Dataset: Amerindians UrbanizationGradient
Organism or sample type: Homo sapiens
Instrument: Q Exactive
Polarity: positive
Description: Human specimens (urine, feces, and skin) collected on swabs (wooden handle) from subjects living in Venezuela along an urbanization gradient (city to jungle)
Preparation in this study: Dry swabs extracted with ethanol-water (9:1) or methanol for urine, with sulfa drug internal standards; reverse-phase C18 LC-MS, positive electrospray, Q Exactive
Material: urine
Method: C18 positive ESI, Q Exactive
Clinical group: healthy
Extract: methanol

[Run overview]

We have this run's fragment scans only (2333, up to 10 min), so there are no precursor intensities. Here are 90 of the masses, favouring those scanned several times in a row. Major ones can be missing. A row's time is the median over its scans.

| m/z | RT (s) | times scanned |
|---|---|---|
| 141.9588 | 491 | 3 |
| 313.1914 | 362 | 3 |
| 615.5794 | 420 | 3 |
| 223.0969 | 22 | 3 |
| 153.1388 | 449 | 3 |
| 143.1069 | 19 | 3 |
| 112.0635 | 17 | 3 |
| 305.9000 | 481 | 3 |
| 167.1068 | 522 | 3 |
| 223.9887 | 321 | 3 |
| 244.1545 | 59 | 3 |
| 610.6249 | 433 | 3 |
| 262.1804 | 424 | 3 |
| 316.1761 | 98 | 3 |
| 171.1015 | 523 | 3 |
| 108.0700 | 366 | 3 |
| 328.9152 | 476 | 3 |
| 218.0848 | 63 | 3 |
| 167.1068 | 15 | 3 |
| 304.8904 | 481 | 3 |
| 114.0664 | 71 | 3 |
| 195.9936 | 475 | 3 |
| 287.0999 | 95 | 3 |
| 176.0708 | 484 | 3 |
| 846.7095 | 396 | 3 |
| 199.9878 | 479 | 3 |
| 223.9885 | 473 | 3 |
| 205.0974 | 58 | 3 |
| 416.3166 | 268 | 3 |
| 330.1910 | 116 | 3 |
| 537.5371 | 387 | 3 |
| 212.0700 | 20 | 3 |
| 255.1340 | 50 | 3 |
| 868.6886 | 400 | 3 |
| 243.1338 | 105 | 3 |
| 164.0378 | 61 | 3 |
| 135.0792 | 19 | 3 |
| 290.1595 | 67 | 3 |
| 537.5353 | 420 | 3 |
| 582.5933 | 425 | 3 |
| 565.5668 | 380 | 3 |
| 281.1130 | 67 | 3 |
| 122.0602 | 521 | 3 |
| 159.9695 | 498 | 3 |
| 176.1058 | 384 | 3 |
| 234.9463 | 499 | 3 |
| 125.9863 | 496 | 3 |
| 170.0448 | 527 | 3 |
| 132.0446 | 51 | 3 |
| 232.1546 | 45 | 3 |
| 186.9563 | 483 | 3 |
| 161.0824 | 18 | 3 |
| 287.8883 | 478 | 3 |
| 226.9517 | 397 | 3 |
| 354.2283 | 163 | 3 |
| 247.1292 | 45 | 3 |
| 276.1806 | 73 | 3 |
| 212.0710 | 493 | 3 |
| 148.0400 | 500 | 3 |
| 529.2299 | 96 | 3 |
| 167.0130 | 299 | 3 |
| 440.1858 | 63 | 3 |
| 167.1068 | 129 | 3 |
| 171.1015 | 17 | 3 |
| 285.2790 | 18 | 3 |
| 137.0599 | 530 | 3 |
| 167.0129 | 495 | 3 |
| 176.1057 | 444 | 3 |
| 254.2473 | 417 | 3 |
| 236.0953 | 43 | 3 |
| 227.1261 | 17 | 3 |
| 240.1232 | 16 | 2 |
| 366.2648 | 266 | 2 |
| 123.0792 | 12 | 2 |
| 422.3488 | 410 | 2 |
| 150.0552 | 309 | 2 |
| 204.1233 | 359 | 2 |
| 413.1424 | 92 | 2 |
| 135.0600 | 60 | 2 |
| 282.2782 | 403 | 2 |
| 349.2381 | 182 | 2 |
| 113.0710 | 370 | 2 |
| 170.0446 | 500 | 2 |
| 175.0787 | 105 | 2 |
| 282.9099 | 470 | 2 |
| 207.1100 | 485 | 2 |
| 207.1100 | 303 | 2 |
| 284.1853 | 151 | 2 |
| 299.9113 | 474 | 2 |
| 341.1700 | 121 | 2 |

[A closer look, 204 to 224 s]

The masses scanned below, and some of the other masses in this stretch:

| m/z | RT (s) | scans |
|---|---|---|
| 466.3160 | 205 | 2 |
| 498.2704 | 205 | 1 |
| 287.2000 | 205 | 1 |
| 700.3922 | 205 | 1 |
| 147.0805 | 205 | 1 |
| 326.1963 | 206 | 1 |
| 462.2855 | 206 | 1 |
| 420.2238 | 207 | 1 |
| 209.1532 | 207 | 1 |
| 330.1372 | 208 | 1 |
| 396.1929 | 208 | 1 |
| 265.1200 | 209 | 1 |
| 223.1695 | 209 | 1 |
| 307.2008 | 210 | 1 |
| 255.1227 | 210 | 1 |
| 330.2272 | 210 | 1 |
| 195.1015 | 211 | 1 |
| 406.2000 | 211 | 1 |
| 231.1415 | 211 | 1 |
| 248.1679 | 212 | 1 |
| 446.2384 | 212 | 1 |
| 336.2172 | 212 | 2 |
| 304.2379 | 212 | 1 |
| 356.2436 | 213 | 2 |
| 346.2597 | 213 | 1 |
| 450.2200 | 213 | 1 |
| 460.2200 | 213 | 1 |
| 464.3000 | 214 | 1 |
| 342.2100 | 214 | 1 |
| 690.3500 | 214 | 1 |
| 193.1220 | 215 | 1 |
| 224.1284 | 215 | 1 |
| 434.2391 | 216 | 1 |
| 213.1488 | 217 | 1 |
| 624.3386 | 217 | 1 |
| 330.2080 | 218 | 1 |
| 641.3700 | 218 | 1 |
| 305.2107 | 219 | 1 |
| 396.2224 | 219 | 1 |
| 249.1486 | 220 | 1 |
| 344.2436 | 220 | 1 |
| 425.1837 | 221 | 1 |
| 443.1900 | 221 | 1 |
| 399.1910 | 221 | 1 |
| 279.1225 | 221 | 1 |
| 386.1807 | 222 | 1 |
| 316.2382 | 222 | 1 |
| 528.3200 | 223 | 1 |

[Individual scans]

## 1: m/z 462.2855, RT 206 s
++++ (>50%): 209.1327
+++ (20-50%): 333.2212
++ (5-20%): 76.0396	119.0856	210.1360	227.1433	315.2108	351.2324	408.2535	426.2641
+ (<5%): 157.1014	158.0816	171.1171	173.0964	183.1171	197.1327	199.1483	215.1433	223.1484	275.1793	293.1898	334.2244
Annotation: C26H40NO6+; most likely C26H39NO6 as [M+H]+. No structure assigned. (p = 0.80). Likely class: Steroids and steroid derivatives.
Chance of each structure for C26H39NO6 [M+H]+:
- 0.10 CC(CCC(=O)NCC(=O)O)C1CCC2C3C(O)CC4=CC(=O)CCC4(C)C3CC(O)C12C (in silico)
- 0.90 none of these
Assigned peaks:
- 426.2641 C26H36NO4+ loss of 2 H2O
- 408.2535 C26H34NO3+ loss of 3 H2O
- 351.2324 C24H31O2+
- 333.2212 C24H29O+
- 315.2108 C24H27+
- 227.1433 C16H19O+
- 209.1327 C16H17+
- 199.1483 C15H19+
- 119.0856 C9H11+
- 76.0396 C2H6NO2+

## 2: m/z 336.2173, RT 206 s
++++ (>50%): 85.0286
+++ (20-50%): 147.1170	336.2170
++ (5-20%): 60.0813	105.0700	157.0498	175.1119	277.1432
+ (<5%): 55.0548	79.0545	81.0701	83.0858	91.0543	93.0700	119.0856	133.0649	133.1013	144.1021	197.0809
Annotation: The ion is C19H30NO4+. (p = 1.00). Likely class: Fatty Acyls.
Assigned peaks:
- 336.2170 C19H30NO4+ (precursor)
- 277.1432 C16H21O4+ loss of C3H9N
- 175.1119 C12H15O+
- 157.0498 C7H9O4+
- 147.1170 C11H15+
- 119.0856 C9H11+
- 105.0700 C8H9+
- 91.0543 C7H7+
- 85.0286 C4H5O2+
- 60.0813 C3H10N+

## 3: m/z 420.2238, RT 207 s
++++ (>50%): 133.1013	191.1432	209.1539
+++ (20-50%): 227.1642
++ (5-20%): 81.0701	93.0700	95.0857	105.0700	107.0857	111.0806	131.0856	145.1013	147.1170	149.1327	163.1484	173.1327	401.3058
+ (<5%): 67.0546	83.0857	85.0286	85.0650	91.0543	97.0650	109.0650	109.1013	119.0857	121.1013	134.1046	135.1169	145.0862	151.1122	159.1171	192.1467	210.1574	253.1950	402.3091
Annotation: C19H34NO9+; most likely C19H30O9 as [M+NH4]+. No structure assigned. (p = 0.97).
Assigned peaks:
- 227.1642 C13H23O3+
- 209.1539 C13H21O2+
- 191.1432 C13H19O+
- 173.1327 C13H17+
- 163.1484 C12H19+
- 149.1327 C11H17+
- 147.1170 C11H15+
- 145.1013 C11H13+
- 133.1013 C10H13+
- 131.0856 C10H11+
- 111.0806 C7H11O+
- 107.0857 C8H11+
- 105.0700 C8H9+
- 95.0857 C7H11+
- 93.0700 C7H9+
- 85.0650 C5H9O+
- 81.0701 C6H9+

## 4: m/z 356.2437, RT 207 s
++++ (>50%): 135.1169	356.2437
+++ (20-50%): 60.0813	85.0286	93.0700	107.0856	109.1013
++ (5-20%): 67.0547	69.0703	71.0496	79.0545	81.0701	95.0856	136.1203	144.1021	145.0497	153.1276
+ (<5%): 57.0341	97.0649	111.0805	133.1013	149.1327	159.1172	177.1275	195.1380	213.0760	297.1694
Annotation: Lipid: CAR 12:2;O (C19H33NO5, [M+H]+). Only the carbons, unsaturation and extra oxygens of the chain are known.
Assigned peaks:
- 356.2437 C19H34NO5+ (precursor)
- 297.1694 C16H25O5+ loss of C3H9N
- 213.0760 C10H13O5+
- 153.1276 C10H17O+
- 145.0497 C6H9O4+
- 144.1021 C7H14NO2+
- 135.1169 C10H15+
- 109.1013 C8H13+
- 107.0856 C8H11+
- 97.0649 C6H9O+
- 95.0856 C7H11+
- 93.0700 C7H9+
- 85.0286 C4H5O2+
- 81.0701 C6H9+
- 79.0545 C6H7+
- 71.0496 C4H7O+
- 69.0703 C5H9+
- 67.0547 C5H7+
- 60.0813 C3H10N+

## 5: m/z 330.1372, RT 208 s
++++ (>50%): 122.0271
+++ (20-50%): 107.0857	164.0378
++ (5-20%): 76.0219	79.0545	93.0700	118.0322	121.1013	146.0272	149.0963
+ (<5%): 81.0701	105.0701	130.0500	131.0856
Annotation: C15H24NO5S+; most likely C15H23NO5S as [M+H]+. No structure assigned. (p = 0.91).
Assigned peaks:
- 164.0378 C5H10NO3S+
- 149.0963 C10H13O+
- 146.0272 C5H8NO2S+
- 122.0271 C3H8NO2S+
- 121.1013 C9H13+
- 118.0322 C4H8NOS+
- 107.0857 C8H11+
- 105.0701 C8H9+
- 93.0700 C7H9+
- 79.0545 C6H7+
- 76.0219 C2H6NS+

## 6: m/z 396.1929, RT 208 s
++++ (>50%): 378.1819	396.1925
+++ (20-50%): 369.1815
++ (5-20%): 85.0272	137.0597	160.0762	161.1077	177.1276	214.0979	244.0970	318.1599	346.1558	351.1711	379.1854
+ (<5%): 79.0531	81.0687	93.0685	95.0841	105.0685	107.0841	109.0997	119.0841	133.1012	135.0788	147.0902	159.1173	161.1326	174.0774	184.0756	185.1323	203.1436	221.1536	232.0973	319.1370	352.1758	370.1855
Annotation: Ion formula probably C22H26N3O4+. (p = 0.61).
Assigned peaks:
- 396.1925 C22H26N3O4+ (precursor)
- 378.1819 C22H24N3O3+ loss of H2O
- 369.1815 C21H25N2O4+ loss of HCN
- 351.1711 C21H23N2O3+ loss of CH3NO
- 346.1558 C21H20N3O2+
- 318.1599 C20H20N3O+ loss of C2H6O3
- 244.0970 C14H14NO3+
- 221.1536 C14H21O2+
- 214.0979 C12H12N3O+
- 177.1276 C12H17O+
- 161.1077 C10H13N2+
- 160.0762 C10H10NO+
- 137.0597 C8H9O2+

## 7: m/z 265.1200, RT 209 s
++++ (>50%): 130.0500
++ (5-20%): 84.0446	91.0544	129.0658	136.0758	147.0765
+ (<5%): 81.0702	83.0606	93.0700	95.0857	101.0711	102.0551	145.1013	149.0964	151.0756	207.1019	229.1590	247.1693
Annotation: [M+H]+ of Phenylacetylglutamine (C13H16N2O4); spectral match. O=C(Cc1ccccc1)NC(CCC(N)=O)C(=O)O. (Organic acids and derivatives > Carboxylic acids and derivatives).
Assigned peaks:
- 147.0765 C5H11N2O3+ (piece *NC(CCC(N)=O)C(=O)O)
- 136.0758 C8H10NO+ (piece *NC(=O)Cc1ccccc1)
- 130.0500 C5H8NO3+ (piece *C(CCC(N)=O)C(=O)O)
- 129.0658 C5H9N2O2+
- 102.0551 C4H8NO2+
- 101.0711 C4H9N2O+
- 91.0544 C7H7+ benzyl/tropylium
- 84.0446 C4H6NO+
- 83.0606 C4H7N2+

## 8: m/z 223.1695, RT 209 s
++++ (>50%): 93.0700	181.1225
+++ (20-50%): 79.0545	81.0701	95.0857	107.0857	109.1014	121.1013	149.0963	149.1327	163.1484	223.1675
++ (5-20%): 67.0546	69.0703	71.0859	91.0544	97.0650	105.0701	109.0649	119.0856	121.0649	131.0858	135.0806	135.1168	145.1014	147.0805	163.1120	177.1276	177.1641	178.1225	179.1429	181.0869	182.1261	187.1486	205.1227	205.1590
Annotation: The ion is C14H23O2+. (p = 1.00).
Assigned peaks:
- 223.1675 C14H23O2+ (precursor)
- 205.1590 C14H21O+ loss of H2O
- 187.1486 C14H19+ loss of 2 H2O
- 181.1225 C11H17O2+ loss of C3H6
- 179.1429 C12H19O+ loss of C2H4O
- 177.1641 C13H21+ loss of CH2O2
- 177.1276 C12H17O+ loss of C2H6O
- 163.1484 C12H19+ loss of C2H4O2
- 163.1120 C11H15O+ loss of C3H8O
- 149.1327 C11H17+ loss of C3H6O2
- 149.0963 C10H13O+ loss of C4H10O
- 145.1014 C11H13+
- 135.1168 C10H15+ loss of C4H8O2
- 135.0806 C9H11O+ loss of C5H12O
- 121.1013 C9H13+
- 121.0649 C8H9O+
- 119.0856 C9H11+
- 109.1014 C8H13+
- 109.0649 C7H9O+
- 107.0857 C8H11+
- 105.0701 C8H9+
- 97.0650 C6H9O+
- 95.0857 C7H11+
- 93.0700 C7H9+
- 91.0544 C7H7+
- 81.0701 C6H9+
- 79.0545 C6H7+
- 71.0859 C5H11+
- 69.0703 C5H9+
- 67.0546 C5H7+

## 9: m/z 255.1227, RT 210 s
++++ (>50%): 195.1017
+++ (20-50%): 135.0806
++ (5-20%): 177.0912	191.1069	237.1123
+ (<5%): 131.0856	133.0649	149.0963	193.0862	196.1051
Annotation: C13H19O5+; most likely C13H18O5 as [M+H]+. No structure assigned. (p = 0.98).
Chance of each structure for C13H18O5 [M+H]+:
- 0.49 3,4-dimethyl-5-carboxyethyl-2-furanbutanoic acid, Cc1c(CCCC(=O)O)oc(CCC(=O)O)c1C
- 0.11 4-methyl-5-carboxyethyl-2-furanpentanoic acid, Cc1cc(CCCCC(=O)O)oc1CCC(=O)O
- 0.40 none of these
Assigned peaks:
- 237.1123 C13H17O4+ loss of H2O
- 195.1017 C11H15O3+ loss of C2H4O2
- 191.1069 C12H15O2+ loss of CH2O2 + H2O
- 177.0912 C11H13O2+ loss of C2H6O3
- 135.0806 C9H11O+

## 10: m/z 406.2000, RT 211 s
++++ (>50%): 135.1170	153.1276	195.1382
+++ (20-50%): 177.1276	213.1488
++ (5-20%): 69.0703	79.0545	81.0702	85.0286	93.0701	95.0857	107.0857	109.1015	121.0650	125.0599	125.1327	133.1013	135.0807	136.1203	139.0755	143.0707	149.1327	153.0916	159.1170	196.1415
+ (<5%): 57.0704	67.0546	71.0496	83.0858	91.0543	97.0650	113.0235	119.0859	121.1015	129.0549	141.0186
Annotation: Low-mass fragments fit 159.1170 C12H15+, 149.1327 C11H17+, 143.0707 C7H11O3+, 135.1170 C10H15+, 135.0807 C9H11O+, 133.1013 C10H13+, 125.1327 C9H17+, 109.1015 C8H13+, 107.0857 C8H11+, 95.0857 C7H11+, 93.0701 C7H9+, 85.0286 C4H5O2+, 81.0702 C6H9+, 79.0545 C6H7+, 69.0703 C5H9+. Tentative formulas, best first: C25H28NO4+, score 0.16. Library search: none.

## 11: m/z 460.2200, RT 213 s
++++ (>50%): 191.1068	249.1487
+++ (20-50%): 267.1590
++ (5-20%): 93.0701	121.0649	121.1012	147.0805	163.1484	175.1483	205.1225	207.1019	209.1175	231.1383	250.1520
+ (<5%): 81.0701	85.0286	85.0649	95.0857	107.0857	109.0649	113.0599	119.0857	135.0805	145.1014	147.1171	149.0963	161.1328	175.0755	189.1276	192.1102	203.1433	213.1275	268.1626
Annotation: C21H34NO10+; most likely C21H30O10 as [M+NH4]+. No structure assigned. (p = 0.92).
Assigned peaks:
- 267.1590 C15H23O4+
- 249.1487 C15H21O3+
- 231.1383 C15H19O2+
- 209.1175 C12H17O3+
- 207.1019 C12H15O3+
- 205.1225 C13H17O2+
- 203.1433 C14H19O+
- 191.1068 C12H15O2+
- 175.1483 C13H19+
- 163.1484 C12H19+
- 149.0963 C10H13O+
- 147.0805 C10H11O+
- 121.1012 C9H13+
- 121.0649 C8H9O+
- 93.0701 C7H9+

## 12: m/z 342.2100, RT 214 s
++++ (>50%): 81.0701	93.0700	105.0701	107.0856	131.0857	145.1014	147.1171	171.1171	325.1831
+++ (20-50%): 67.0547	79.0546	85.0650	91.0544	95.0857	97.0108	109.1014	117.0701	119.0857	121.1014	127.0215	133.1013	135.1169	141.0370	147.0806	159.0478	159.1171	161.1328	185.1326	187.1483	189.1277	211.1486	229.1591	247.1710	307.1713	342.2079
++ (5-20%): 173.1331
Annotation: The ion is C18H32NO3S+. (p = 0.96).
Assigned peaks:
- 342.2079 C18H32NO3S+ (precursor)
- 325.1831 C18H29O3S+ loss of NH3
- 307.1713 C18H27O2S+ loss of H2O + NH3
- 247.1710 C16H23O2+
- 229.1591 C16H21O+
- 211.1486 C16H19+
- 189.1277 C13H17O+
- 187.1483 C14H19+
- 185.1326 C14H17+
- 173.1331 C13H17+
- 171.1171 C13H15+
- 161.1328 C12H17+
- 159.1171 C12H15+
- 159.0478 C7H11O2S+
- 147.1171 C11H15+
- 147.0806 C10H11O+
- 145.1014 C11H13+
- 141.0370 C7H9OS+
- 135.1169 C10H15+
- 133.1013 C10H13+
- 131.0857 C10H11+
- 127.0215 C6H7OS+
- 121.1014 C9H13+
- 119.0857 C9H11+
- 117.0701 C9H9+
- 109.1014 C8H13+
- 107.0856 C8H11+
- 105.0701 C8H9+
- 97.0108 C5H5S+
- 95.0857 C7H11+
- 93.0700 C7H9+
- 91.0544 C7H7+
- 85.0650 C5H9O+
- 81.0701 C6H9+
- 79.0546 C6H7+
- 67.0547 C5H7+

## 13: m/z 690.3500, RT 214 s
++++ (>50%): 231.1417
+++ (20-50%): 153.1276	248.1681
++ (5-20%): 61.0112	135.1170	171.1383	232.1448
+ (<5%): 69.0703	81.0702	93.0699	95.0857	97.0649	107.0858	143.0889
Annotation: Low-mass fragments fit 135.1170 C10H15+. Tentative formulas, best first: C33H56NO12S+, score 0.15. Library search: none.

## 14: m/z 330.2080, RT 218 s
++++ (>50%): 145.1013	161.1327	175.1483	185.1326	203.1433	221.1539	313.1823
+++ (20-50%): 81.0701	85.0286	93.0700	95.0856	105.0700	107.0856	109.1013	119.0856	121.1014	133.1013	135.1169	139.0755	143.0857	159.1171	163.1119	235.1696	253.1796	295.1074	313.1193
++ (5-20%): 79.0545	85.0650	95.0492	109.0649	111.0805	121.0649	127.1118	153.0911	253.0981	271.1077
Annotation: Neutral losses: NH3 to 313.1823. Tentative formulas, best first: C17H32NO3S+, score 0.56; C20H28NO3+, score 0.19. Assuming C17H32NO3S+: fragments: 313.1823 C17H29O3S+, 253.1796 C15H25O3+, 235.1696 C15H23O2+, 221.1539 C14H21O2+, 203.1433 C14H19O+, 185.1326 C14H17+, 175.1483 C13H19+, 163.1119 C11H15O+, 161.1327 C12H17+, 159.1171 C12H15+, 153.0911 C9H13O2+, 145.1013 C11H13+, 143.0857 C11H11+, 139.0755 C8H11O2+, 135.1169 C10H15+, 133.1013 C10H13+, 127.1118 C8H15O+, 121.1014 C9H13+, 121.0649 C8H9O+, 119.0856 C9H11+, 111.0805 C7H11O+, 109.1013 C8H13+, 109.0649 C7H9O+, 107.0856 C8H11+, 105.0700 C8H9+, 95.0856 C7H11+, 95.0492 C6H7O+, 93.0700 C7H9+, 85.0650 C5H9O+, 85.0286 C4H5O2+, 81.0701 C6H9+, 79.0545 C6H7+. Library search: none.

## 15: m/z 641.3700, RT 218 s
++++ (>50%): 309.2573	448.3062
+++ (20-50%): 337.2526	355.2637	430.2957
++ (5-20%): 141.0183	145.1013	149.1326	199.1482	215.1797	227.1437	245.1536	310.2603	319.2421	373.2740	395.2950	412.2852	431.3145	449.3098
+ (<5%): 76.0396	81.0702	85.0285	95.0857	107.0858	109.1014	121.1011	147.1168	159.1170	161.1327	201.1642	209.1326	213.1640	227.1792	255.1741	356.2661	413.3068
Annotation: C32H53N2O11+; most likely C32H49NO11 as [M+NH4]+. No structure assigned. (p = 0.98). Likely class: Steroids and steroid derivatives.
Chance of each structure for C32H49NO11 [M+NH4]+:
- 0.08 CC(CCC(=O)NCC(=O)O)C1CCC2C3CCC4CC(OC(=O)C(O)C(O)C(O)C(O)C=O)CCC4(C)C3CC(=O)C12C (in silico)
- 0.06 CC(CCC(=O)NCC(=O)O)C1CCC2C3CCC4CC(OC5OC(C(=O)O)C(O)C(O)C5O)CCC4(C)C3CC(=O)C12C (in silico)
- 0.86 none of these
Assigned peaks:
- 448.3062 C26H42NO5+
- 430.2957 C26H40NO4+
- 413.3068 C27H41O3+
- 412.2852 C26H38NO3+
- 395.2950 C27H39O2+
- 373.2740 C24H37O3+
- 355.2637 C24H35O2+
- 337.2526 C24H33O+
- 319.2421 C24H31+
- 309.2573 C23H33+
- 245.1536 C16H21O2+
- 227.1437 C16H19O+
- 215.1797 C16H23+
- 213.1640 C16H21+
- 209.1326 C16H17+
- 201.1642 C15H21+
- 199.1482 C15H19+
- 159.1170 C12H15+
- 149.1326 C11H17+
- 147.1168 C11H15+
- 145.1013 C11H13+
- 141.0183 C6H5O4+
- 109.1014 C8H13+
- 76.0396 C2H6NO2+

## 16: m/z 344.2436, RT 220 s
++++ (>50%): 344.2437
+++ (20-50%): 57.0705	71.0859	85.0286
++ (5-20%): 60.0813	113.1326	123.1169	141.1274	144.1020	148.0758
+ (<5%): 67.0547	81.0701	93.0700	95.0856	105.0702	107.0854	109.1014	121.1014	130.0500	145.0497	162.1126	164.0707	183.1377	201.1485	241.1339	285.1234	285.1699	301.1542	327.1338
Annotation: CAR 11:1;O, C18H33NO5, [M+H]+; acylcarnitine by its class-specific fragments.
Assigned peaks:
- 344.2437 C18H34NO5+ (precursor)
- 285.1699 C15H25O5+ loss of C3H9N
- 201.1485 C11H21O3+
- 183.1377 C11H19O2+
- 164.0707 C9H10NO2+
- 162.1126 C7H16NO3+
- 148.0758 C9H10NO+
- 145.0497 C6H9O4+
- 144.1020 C7H14NO2+
- 141.1274 C9H17O+
- 123.1169 C9H15+
- 121.1014 C9H13+
- 113.1326 C8H17+
- 95.0856 C7H11+
- 85.0286 C4H5O2+
- 81.0701 C6H9+
- 71.0859 C5H11+
- 60.0813 C3H10N+
- 57.0705 C4H9+

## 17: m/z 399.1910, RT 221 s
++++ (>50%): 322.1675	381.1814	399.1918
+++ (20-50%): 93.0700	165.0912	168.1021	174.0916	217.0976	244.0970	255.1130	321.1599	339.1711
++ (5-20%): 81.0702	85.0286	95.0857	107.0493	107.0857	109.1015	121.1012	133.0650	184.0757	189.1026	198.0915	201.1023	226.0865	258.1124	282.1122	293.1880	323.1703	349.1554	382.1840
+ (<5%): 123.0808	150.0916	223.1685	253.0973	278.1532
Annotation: C22H27N2O5+; most likely C22H26N2O5 as [M+H]+. No structure assigned. (p = 0.93).
Chance of each structure for C22H26N2O5 [M+H]+:
- 0.21 COC(=O)C12CC3CC(C(C)O)C1N(CCc1c2[nH]c2ccc(OC)cc12)C3=O
- 0.08 CCC1CC2CC3(C(=O)OC)c4[nH]c5ccc(OC)cc5c4C4C[N+]([O-])(C2O4)C13
- 0.71 none of these
Assigned peaks:
- 399.1918 C22H27N2O5+ (precursor)
- 381.1814 C22H25N2O4+ loss of H2O
- 349.1554 C21H21N2O3+
- 339.1711 C20H23N2O3+ loss of C2H4O2
- 322.1675 C20H22N2O2+•
- 321.1599 C20H21N2O2+ loss of C2H6O3
- 282.1122 C17H16NO3+
- 278.1532 C19H20NO+
- 258.1124 C15H16NO3+
- 255.1130 C15H15N2O2+
- 253.0973 C15H13N2O2+
- 244.0970 C14H14NO3+
- 226.0865 C14H12NO2+
- 223.1685 C14H23O2+
- 217.0976 C12H13N2O2+
- 201.1023 C12H13N2O+
- 198.0915 C13H12NO+
- 189.1026 C11H13N2O+
- 184.0757 C12H10NO+
- 174.0916 C11H12NO+
- 168.1021 C9H14NO2+
- 165.0912 C10H13O2+
- 150.0916 C9H12NO+
- 133.0650 C9H9O+
- 123.0808 C8H11O+
- 121.1012 C9H13+
- 109.1015 C8H13+
- 107.0857 C8H11+
- 107.0493 C7H7O+
- 95.0857 C7H11+
- 93.0700 C7H9+
- 85.0286 C4H5O2+
- 81.0702 C6H9+

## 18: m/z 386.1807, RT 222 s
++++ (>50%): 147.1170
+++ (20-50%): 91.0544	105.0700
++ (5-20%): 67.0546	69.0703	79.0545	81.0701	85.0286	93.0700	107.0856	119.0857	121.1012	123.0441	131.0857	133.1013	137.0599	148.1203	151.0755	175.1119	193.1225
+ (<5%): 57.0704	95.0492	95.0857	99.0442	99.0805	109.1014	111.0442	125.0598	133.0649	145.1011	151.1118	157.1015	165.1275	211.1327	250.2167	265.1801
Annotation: C18H28NO8+; most likely C18H24O8 as [M+NH4]+. No structure assigned. (p = 0.98). Likely class: Organooxygen compounds.
Assigned peaks:
- 193.1225 C12H17O2+
- 175.1119 C12H15O+
- 151.0755 C9H11O2+
- 147.1170 C11H15+
- 137.0599 C8H9O2+
- 133.1013 C10H13+
- 131.0857 C10H11+
- 123.0441 C7H7O2+
- 121.1012 C9H13+
- 119.0857 C9H11+
- 107.0856 C8H11+
- 105.0700 C8H9+
- 95.0857 C7H11+
- 93.0700 C7H9+
- 91.0544 C7H7+
- 85.0286 C4H5O2+
- 81.0701 C6H9+
- 79.0545 C6H7+
- 69.0703 C5H9+
- 67.0546 C5H7+

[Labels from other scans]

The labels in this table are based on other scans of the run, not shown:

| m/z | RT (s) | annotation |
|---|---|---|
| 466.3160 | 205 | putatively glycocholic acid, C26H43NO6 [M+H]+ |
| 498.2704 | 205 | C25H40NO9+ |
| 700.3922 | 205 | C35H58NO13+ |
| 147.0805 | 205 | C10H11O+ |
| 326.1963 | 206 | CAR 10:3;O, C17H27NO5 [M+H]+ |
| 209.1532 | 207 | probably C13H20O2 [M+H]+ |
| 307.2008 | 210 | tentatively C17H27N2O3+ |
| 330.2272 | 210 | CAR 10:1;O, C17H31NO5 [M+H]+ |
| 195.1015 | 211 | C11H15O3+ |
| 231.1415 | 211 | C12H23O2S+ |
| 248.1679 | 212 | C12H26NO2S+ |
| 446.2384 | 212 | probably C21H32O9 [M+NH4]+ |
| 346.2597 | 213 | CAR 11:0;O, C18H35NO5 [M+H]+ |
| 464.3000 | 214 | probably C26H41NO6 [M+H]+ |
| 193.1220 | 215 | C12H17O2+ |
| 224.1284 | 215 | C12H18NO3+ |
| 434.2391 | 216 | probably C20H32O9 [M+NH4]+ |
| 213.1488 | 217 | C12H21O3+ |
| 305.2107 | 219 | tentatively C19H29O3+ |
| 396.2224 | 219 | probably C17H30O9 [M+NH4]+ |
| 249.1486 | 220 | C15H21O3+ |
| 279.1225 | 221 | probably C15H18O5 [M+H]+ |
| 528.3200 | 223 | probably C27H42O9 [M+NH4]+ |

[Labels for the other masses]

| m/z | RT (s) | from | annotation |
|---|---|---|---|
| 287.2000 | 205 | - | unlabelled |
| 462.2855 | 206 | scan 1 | probably C26H39NO6 [M+H]+ |
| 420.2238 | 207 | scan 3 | probably C19H30O9 [M+NH4]+ |
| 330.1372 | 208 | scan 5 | probably C15H23NO5S [M+H]+ |
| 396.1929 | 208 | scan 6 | tentatively C22H26N3O4+ |
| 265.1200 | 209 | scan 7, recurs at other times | putatively Phenylacetylglutamine, C13H16N2O4 [M+H]+ (perhaps background, or a peak's tail) |
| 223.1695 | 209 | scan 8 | C14H23O2+ |
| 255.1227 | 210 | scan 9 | probably C13H18O5 [M+H]+ |
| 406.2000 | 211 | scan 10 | unlabelled |
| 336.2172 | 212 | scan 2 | C19H30NO4+ |
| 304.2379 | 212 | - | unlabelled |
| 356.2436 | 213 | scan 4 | CAR 12:2;O, C19H33NO5 [M+H]+ |
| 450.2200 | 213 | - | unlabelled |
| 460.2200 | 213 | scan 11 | probably C21H30O10 [M+NH4]+ |
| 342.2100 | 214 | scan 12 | C18H32NO3S+ |
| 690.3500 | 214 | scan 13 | unlabelled |
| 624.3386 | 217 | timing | probably [M+H]+ of the molecule that gives 641.3700 (C32H49NO11) |
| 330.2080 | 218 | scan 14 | unlabelled |
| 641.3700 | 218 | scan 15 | probably C32H49NO11 [M+NH4]+ |
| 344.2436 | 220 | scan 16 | CAR 11:1;O, C18H33NO5 [M+H]+ |
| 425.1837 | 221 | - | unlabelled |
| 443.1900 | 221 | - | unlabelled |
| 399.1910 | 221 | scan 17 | probably C22H26N2O5 [M+H]+ |
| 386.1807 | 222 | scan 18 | probably C18H24O8 [M+NH4]+ |
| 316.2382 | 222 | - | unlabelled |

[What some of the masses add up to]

- At 218 s, 2 masses probably come from one molecule, C32H49NO11: 641.3700 [M+NH4]+ and 624.3386 [M+H]+.